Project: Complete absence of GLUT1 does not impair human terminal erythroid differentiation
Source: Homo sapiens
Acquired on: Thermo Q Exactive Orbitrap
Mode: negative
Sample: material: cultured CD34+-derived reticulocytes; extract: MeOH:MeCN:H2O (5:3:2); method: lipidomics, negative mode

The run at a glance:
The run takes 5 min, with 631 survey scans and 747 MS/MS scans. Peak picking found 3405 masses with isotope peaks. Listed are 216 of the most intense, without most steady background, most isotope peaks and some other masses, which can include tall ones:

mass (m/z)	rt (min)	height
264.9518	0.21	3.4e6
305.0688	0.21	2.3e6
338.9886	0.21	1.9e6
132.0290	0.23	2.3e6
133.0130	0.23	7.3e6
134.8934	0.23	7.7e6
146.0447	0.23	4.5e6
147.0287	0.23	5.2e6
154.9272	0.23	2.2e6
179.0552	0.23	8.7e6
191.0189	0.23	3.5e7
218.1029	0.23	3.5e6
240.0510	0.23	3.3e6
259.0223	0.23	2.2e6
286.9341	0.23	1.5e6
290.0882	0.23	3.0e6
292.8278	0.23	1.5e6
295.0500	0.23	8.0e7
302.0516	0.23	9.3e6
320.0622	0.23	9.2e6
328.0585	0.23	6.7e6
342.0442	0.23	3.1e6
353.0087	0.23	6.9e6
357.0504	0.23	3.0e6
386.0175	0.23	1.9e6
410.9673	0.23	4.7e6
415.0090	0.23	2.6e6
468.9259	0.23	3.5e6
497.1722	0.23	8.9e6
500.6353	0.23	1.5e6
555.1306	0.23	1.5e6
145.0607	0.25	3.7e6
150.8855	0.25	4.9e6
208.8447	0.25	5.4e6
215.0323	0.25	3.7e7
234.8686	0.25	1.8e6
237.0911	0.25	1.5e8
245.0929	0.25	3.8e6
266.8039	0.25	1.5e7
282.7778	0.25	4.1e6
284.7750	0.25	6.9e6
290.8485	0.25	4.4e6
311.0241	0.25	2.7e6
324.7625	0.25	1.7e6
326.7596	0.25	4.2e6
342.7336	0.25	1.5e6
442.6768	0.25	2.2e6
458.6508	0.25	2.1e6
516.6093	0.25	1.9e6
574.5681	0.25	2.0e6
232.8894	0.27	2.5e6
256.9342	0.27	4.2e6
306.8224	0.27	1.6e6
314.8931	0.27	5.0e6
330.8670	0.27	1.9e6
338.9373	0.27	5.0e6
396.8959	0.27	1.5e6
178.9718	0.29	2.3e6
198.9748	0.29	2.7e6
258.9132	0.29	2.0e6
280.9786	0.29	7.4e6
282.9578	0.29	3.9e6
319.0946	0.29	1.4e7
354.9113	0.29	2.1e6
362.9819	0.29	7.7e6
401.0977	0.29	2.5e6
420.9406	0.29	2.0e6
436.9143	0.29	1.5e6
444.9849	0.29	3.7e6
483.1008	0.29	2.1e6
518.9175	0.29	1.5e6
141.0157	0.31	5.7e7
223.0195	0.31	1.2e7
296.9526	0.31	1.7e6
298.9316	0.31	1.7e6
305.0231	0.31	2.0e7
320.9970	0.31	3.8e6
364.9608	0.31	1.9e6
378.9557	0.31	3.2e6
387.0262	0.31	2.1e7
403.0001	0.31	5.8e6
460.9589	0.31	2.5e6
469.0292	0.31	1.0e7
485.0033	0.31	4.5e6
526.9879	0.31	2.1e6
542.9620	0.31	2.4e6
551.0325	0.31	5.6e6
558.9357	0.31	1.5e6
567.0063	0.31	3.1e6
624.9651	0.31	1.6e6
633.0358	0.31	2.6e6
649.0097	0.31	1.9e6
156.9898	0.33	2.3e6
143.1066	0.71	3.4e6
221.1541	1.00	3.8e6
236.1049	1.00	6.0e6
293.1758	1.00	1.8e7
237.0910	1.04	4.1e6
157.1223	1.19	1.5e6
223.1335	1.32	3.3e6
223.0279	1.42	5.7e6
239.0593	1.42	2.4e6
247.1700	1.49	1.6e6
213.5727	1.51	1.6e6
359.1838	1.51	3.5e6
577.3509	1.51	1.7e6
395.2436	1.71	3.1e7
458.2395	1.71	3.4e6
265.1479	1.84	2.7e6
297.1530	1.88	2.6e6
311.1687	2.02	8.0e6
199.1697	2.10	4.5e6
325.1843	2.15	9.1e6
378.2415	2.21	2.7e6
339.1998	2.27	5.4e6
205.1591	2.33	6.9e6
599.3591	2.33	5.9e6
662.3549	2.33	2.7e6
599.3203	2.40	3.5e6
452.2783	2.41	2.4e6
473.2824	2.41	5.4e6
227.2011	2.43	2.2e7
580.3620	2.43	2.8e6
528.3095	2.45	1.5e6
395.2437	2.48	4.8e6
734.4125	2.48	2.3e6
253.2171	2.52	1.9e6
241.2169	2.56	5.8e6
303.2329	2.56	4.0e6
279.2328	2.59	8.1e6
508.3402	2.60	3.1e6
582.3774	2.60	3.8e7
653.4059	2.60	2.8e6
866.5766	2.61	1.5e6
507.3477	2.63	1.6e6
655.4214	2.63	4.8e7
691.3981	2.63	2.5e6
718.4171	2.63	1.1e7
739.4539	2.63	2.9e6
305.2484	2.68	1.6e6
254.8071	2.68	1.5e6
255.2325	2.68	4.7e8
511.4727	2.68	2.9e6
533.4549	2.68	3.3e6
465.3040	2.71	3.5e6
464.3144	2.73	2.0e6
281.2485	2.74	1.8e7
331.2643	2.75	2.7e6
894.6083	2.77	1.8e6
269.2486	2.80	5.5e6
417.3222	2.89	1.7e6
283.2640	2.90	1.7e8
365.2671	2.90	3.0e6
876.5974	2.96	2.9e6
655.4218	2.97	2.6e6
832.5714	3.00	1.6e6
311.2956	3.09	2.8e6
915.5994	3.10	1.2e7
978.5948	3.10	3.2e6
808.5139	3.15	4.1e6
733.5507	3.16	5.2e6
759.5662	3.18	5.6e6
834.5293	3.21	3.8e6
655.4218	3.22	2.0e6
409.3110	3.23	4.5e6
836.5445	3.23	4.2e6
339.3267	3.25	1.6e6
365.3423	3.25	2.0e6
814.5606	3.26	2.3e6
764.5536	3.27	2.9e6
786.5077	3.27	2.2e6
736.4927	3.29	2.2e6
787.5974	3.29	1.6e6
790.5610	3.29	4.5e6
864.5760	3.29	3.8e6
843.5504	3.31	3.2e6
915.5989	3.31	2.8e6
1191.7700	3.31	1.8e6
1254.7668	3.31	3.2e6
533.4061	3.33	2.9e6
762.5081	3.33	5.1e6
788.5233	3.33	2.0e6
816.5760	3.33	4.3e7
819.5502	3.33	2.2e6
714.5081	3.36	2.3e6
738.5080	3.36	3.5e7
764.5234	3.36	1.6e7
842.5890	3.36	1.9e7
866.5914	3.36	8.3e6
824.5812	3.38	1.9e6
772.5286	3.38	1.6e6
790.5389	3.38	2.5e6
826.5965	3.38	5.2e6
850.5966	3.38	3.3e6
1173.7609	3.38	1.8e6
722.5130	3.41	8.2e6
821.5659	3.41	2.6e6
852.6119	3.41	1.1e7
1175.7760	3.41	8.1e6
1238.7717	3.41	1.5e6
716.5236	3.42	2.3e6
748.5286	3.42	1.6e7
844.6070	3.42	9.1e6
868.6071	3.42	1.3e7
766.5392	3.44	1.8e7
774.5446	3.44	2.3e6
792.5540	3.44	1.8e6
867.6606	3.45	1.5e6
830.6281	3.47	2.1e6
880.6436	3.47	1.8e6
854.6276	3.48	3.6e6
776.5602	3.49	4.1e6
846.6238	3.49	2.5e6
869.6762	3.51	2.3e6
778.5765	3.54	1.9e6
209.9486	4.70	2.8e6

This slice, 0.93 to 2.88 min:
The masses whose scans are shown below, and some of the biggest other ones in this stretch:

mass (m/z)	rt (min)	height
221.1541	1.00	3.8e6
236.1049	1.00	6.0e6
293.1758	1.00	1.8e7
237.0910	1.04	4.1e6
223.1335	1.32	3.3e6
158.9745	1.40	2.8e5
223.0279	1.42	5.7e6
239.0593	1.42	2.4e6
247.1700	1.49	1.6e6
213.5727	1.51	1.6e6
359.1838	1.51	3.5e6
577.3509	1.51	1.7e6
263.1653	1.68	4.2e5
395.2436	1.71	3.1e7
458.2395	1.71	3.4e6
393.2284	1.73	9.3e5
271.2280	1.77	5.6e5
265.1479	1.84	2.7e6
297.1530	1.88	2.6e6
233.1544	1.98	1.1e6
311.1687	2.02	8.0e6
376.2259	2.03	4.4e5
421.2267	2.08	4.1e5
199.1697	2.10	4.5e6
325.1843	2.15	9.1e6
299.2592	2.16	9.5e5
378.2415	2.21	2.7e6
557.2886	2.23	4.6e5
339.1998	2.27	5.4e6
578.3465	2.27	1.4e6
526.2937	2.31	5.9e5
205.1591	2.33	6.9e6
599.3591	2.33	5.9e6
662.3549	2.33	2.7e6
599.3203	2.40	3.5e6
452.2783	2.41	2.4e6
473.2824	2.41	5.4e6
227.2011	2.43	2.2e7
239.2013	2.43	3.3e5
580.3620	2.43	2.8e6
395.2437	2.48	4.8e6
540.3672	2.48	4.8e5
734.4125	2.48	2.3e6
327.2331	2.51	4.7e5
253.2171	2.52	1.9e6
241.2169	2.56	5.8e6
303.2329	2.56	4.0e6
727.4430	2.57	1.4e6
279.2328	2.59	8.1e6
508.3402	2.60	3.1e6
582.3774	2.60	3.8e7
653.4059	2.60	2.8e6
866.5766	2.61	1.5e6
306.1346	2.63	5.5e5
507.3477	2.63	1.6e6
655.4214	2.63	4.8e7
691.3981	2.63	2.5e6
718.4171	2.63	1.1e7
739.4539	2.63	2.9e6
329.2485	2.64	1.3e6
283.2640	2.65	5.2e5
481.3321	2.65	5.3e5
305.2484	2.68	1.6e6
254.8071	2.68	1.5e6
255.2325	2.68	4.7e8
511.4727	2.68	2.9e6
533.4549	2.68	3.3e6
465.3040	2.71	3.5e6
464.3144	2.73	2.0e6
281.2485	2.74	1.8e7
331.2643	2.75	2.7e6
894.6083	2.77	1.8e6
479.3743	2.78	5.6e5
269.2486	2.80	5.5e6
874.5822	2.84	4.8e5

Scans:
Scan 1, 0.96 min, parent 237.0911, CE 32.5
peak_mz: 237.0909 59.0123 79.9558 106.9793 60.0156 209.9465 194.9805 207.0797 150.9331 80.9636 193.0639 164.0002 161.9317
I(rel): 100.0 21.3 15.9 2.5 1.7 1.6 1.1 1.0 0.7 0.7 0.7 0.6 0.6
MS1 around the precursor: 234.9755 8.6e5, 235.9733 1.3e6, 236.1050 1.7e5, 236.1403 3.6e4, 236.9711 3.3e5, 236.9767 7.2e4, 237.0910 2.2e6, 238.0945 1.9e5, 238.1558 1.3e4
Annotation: Likely 4-(2-Hydroxyethyl)-1-piperazineethanesulfonic acid, O=S(=O)(O)CCN1CCN(CCO)CC1 (C8H18N2O4S, [M-H]-).

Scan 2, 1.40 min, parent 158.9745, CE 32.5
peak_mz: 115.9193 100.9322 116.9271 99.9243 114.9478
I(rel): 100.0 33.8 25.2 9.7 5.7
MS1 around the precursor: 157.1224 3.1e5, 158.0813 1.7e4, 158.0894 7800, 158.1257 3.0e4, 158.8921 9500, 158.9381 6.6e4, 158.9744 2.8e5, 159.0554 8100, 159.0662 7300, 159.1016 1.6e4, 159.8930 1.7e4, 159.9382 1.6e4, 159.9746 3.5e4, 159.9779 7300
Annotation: Likely inorganic or metal-containing ion. Estimated probability 0.80.

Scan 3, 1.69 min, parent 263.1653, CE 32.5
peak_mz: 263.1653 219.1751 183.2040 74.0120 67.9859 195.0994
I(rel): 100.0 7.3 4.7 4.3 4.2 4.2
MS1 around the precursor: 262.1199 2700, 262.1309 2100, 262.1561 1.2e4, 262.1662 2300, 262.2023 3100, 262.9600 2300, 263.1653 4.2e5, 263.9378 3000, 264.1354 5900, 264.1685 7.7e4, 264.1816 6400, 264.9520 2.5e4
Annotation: Composition C16H23O3-; not identified further.

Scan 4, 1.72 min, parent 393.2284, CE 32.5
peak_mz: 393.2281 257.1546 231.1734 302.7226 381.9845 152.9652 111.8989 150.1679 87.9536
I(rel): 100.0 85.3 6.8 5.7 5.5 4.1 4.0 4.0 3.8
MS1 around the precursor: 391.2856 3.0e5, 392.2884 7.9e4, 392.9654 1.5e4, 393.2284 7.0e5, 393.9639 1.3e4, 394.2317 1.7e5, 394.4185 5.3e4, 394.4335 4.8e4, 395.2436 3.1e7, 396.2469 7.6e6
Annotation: Ion formula probably C22H33O6-.

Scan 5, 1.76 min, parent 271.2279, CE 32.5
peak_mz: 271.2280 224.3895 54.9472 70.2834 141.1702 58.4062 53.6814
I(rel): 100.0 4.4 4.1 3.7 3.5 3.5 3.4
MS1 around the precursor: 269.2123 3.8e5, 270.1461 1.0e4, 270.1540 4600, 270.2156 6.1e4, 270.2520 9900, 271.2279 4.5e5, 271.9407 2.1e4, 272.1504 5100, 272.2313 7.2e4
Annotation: Ion formula probably C16H31O3-. A better scan would help confirm this.

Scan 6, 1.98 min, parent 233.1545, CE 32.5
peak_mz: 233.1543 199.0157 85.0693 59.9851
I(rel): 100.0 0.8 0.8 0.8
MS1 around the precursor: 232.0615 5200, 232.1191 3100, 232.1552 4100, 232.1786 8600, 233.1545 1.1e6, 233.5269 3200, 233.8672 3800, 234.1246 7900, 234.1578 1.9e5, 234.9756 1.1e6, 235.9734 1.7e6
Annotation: Ion formula probably C15H21O2-.

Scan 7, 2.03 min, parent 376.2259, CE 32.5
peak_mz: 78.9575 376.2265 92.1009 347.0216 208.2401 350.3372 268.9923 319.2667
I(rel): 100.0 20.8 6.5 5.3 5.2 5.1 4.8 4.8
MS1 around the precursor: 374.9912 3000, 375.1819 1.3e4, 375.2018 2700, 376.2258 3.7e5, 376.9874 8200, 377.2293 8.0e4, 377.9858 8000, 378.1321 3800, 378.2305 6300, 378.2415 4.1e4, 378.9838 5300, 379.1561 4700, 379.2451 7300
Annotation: Ion formula probably C18H35NO5P-. A better scan would help confirm this. Some main peaks are unassigned, so the spectrum may be mixed.

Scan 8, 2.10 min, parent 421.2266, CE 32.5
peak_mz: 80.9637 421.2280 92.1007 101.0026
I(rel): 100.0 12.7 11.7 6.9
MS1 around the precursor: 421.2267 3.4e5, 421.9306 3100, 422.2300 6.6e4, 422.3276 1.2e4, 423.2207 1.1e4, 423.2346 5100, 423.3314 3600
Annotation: C20H37O7S-; most likely C20H38O7S as [M-H]-. No structure assigned. Some main peaks are unassigned, so the spectrum may be mixed.

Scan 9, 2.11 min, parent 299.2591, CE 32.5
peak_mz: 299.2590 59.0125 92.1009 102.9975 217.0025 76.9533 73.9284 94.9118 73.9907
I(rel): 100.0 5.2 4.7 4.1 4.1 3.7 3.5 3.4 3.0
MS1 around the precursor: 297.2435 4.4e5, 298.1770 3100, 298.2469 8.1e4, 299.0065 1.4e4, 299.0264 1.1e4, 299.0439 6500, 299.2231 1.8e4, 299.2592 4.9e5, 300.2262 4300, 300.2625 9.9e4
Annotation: Ion formula probably C18H35O3-.

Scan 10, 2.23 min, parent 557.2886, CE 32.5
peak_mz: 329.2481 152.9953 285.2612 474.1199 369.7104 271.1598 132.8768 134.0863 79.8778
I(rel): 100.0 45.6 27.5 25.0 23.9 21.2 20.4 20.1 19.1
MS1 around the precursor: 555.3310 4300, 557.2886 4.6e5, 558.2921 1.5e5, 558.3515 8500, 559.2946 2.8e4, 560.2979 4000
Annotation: Composition C28H46O9P-; not identified further.

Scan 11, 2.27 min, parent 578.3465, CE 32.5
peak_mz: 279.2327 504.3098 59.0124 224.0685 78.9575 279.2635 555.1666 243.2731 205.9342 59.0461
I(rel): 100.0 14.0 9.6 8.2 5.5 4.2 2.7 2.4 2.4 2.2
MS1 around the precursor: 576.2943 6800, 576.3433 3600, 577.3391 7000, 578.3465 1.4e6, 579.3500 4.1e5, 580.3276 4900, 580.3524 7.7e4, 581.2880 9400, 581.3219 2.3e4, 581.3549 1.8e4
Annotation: A weak lead: LPC 18:2, C26H50NO7P, [M+CH3COO]-. A better scan would help confirm this. Estimated probability 0.63.
Fragment ions:
224.0685 = C7H15NO5P-

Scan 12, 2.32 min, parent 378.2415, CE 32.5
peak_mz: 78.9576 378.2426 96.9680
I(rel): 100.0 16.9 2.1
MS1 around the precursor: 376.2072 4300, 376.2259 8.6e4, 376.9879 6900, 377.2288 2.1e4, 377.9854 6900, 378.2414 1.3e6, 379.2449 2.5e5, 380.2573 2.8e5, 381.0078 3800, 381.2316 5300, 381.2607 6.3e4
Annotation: Composition C18H37NO5P-; not identified further. Some main peaks are unassigned, so the spectrum may be mixed.

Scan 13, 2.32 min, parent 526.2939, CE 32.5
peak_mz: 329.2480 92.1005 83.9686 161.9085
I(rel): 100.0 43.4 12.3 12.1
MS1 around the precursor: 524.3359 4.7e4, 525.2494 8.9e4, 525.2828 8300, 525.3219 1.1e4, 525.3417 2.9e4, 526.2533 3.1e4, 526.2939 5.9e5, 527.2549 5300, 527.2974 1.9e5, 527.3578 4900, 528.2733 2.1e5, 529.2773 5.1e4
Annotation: Likely the lipid LPE 22:5 (C27H46NO7P, [M-H]-). Estimated probability 0.78.

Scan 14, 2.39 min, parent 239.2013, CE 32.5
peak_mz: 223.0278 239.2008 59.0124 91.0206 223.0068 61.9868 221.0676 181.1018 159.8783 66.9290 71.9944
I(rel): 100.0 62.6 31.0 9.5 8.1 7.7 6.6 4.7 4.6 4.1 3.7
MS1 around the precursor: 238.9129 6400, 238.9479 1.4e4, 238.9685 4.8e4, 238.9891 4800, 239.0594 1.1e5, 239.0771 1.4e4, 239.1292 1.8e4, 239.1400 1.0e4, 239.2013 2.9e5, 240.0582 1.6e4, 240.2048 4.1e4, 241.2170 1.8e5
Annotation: C15H27O2-; most likely C15H28O2 as [M-H]-. No structure assigned. Some main peaks are unassigned, so the spectrum may be mixed.

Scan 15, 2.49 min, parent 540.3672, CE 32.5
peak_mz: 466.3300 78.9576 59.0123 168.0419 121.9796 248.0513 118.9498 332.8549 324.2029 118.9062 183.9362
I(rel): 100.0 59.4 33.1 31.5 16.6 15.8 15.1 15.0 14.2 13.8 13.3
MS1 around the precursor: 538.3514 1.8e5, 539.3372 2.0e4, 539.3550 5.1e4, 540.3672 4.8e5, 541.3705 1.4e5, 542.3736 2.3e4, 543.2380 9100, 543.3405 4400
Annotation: Ion formula probably C26H55NO8P-.

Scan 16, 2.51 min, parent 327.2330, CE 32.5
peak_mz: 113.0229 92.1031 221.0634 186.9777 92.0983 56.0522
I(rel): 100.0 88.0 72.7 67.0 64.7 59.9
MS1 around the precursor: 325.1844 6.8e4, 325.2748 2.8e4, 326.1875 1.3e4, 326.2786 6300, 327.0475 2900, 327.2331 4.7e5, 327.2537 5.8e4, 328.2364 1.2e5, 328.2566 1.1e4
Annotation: Composition C22H31O2-; not identified further. A better scan would help confirm this. Some main peaks are unassigned, so the spectrum may be mixed.

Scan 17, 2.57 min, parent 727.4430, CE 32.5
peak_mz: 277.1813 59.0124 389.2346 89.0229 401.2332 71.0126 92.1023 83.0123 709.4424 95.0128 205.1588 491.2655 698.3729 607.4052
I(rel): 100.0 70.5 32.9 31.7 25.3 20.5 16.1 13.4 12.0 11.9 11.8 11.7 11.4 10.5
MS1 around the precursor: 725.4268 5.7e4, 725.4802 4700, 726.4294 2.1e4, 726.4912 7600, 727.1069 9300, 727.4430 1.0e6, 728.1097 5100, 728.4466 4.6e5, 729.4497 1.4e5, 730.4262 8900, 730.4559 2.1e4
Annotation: Ion formula probably C42H63O10-. A better scan would help confirm this.

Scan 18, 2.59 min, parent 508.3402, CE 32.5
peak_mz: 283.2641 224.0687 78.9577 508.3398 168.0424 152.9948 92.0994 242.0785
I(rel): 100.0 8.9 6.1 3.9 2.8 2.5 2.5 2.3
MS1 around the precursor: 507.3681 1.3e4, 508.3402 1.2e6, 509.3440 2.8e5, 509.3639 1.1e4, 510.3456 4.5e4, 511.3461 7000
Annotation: C25H51NO7P-; most likely C25H52NO7P as [M-H]-. No structure assigned.

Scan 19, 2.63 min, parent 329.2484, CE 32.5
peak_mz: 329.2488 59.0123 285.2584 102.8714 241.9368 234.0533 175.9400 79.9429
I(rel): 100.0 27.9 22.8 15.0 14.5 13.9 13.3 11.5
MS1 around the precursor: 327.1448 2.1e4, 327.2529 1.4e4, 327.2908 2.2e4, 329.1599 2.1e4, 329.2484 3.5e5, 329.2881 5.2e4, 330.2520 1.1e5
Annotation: Composition C22H33O2-; not identified further.

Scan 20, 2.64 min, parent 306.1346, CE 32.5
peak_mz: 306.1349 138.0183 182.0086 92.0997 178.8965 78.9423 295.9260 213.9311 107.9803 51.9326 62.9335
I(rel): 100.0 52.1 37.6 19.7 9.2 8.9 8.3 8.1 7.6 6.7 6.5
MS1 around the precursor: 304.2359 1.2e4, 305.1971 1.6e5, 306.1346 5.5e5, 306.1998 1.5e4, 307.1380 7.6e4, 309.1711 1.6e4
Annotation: C16H20NO5-; most likely C16H21NO5 as [M-H]-. No structure assigned. A better scan would help confirm this. Estimated probability 0.84.
Fragment ions:
306.1349 = C16H20NO5- precursor
182.0086 = C7H4NO5-
138.0183 = C6H4NO3-

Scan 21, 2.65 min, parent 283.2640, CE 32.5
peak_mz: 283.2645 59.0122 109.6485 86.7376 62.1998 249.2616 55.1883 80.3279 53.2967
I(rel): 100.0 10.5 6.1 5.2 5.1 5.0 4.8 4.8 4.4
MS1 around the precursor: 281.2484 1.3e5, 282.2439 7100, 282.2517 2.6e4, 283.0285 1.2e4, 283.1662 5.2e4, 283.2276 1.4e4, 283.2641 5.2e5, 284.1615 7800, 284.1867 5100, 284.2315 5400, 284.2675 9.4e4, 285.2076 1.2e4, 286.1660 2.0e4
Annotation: Ion formula probably C18H35O2-. A better scan would help confirm this.

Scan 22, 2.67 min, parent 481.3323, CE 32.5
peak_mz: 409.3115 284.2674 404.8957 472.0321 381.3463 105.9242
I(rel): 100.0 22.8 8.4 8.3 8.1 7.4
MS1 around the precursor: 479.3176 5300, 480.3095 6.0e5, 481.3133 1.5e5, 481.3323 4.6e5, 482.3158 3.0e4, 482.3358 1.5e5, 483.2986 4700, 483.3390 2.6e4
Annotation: Ion formula probably C31H45O4-. A better scan would help confirm this.

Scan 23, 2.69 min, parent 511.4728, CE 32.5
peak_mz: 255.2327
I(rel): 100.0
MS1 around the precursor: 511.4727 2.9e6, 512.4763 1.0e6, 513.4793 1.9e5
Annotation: Composition C32H63O4-; not identified further.

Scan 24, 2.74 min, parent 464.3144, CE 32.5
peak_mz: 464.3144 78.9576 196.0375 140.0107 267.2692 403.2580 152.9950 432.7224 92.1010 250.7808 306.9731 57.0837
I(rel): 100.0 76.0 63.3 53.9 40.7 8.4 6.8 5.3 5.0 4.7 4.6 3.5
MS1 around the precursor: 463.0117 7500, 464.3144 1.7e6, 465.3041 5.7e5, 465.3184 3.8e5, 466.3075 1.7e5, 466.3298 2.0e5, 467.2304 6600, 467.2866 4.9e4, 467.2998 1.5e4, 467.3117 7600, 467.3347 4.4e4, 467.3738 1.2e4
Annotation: Composition C23H47NO6P-; not identified further.

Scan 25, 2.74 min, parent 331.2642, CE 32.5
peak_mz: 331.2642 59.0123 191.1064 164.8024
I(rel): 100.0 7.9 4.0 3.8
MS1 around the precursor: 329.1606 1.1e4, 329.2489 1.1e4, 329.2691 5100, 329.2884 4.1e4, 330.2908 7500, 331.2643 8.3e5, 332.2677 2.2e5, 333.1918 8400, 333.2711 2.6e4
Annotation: Ion formula probably C22H35O2-. Possibly formed in the source.

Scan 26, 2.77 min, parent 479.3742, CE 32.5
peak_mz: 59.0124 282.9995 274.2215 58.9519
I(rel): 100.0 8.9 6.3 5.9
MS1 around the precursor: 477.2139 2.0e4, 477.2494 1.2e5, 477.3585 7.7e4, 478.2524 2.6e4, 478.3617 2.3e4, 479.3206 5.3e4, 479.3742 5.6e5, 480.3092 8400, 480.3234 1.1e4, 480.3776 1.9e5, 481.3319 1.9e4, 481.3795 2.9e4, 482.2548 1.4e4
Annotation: Ion formula probably C29H51O5-.

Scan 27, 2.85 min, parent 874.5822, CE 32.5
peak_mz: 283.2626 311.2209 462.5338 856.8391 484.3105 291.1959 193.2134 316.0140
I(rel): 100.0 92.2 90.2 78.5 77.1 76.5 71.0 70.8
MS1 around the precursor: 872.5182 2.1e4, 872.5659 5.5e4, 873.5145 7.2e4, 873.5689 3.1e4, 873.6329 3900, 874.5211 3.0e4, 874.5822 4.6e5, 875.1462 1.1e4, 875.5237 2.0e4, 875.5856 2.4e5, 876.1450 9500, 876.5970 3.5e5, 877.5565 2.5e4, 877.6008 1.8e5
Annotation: Ion formula probably C46H85NO12P-. A better scan would help confirm this.

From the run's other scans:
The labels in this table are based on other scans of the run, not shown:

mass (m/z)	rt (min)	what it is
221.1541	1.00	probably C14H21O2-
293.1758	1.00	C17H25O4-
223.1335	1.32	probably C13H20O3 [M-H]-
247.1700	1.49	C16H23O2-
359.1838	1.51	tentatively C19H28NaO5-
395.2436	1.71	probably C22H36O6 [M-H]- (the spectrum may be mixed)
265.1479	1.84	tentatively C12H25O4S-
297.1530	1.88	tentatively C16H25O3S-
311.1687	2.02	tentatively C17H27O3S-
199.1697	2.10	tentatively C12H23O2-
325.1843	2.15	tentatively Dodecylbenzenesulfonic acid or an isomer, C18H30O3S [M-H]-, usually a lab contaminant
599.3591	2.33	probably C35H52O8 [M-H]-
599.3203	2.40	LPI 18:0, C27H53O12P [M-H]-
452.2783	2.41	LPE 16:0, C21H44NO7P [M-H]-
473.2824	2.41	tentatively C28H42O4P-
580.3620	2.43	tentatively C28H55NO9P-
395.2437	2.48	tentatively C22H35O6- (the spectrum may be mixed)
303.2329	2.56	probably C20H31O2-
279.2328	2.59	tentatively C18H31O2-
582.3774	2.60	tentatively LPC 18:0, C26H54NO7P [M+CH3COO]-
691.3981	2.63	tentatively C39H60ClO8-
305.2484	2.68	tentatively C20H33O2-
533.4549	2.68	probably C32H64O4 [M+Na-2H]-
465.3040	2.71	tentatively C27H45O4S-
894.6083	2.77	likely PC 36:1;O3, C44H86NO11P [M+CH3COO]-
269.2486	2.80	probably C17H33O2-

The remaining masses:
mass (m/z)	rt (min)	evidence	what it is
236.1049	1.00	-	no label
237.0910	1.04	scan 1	likely 4-(2-Hydroxyethyl)-1-piperazineethanesulfonic acid, C8H18N2O4S [M-H]-, usually a lab contaminant
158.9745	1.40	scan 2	probably an inorganic or metal-containing ion
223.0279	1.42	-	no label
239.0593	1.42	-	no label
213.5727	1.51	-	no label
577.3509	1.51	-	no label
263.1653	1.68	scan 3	probably C16H23O3-
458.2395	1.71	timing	probably [M+NO3]- of the molecule that gives 395.2436 (C22H36O6)
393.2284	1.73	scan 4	tentatively C22H33O6-
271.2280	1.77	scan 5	tentatively C16H31O3-
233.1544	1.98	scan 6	tentatively C15H21O2-
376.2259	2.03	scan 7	tentatively C18H35NO5P- (the spectrum may be mixed)
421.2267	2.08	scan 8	probably C20H38O7S [M-H]- (the spectrum may be mixed)
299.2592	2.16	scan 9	tentatively C18H35O3-
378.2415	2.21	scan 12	probably C18H37NO5P- (the spectrum may be mixed)
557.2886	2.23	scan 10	probably C28H46O9P-
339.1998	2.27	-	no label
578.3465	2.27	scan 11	tentatively LPC 18:2, C26H50NO7P [M+CH3COO]-
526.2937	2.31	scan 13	likely LPE 22:5, C27H46NO7P [M-H]-
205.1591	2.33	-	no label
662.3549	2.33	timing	probably [M+NO3]- of the molecule that gives 599.3591 (C35H52O8)
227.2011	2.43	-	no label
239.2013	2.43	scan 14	probably C15H28O2 [M-H]- (the spectrum may be mixed)
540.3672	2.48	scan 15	tentatively C26H55NO8P-
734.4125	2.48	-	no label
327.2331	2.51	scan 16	probably C22H31O2- (the spectrum may be mixed)
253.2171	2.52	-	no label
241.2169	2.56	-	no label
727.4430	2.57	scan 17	tentatively C42H63O10-
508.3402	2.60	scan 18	probably C25H52NO7P [M-H]-
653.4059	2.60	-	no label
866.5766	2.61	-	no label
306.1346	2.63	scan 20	probably C16H21NO5 [M-H]-
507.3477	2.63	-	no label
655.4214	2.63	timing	probably [M-H]- of the molecule that gives 691.3981 (tentatively C39H60O8)
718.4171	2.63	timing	probably [M+NO3]- of the molecule that gives 691.3981 (tentatively C39H60O8)
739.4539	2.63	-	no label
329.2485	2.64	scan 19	probably C22H33O2-
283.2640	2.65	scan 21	tentatively C18H35O2-
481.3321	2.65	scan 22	tentatively C31H45O4-
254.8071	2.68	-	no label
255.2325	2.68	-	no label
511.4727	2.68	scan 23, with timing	probably [M-H]- of the molecule that gives 533.4549 (C32H64O4)
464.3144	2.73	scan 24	probably C23H47NO6P-
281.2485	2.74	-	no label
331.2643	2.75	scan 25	tentatively C22H35O2-
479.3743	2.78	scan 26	tentatively C29H51O5-
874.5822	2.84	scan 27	tentatively C46H85NO12P-

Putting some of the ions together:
- At 1.71 min, 2 masses probably come from one molecule, C22H36O6: 395.2436 [M-H]- and 458.2395 [M+NO3]-.
- At 2.33 min, 2 masses probably come from one molecule, C35H52O8: 599.3591 [M-H]- and 662.3549 [M+NO3]-.
- At 2.63 min, 3 masses probably come from one molecule, C39H60O8: 691.3981 [M+Cl]-, 655.4214 [M-H]- and 718.4171 [M+NO3]-.
- At 2.68 min, 2 masses probably come from one molecule, C32H64O4: 533.4549 [M+Na-2H]- and 511.4727 [M-H]-.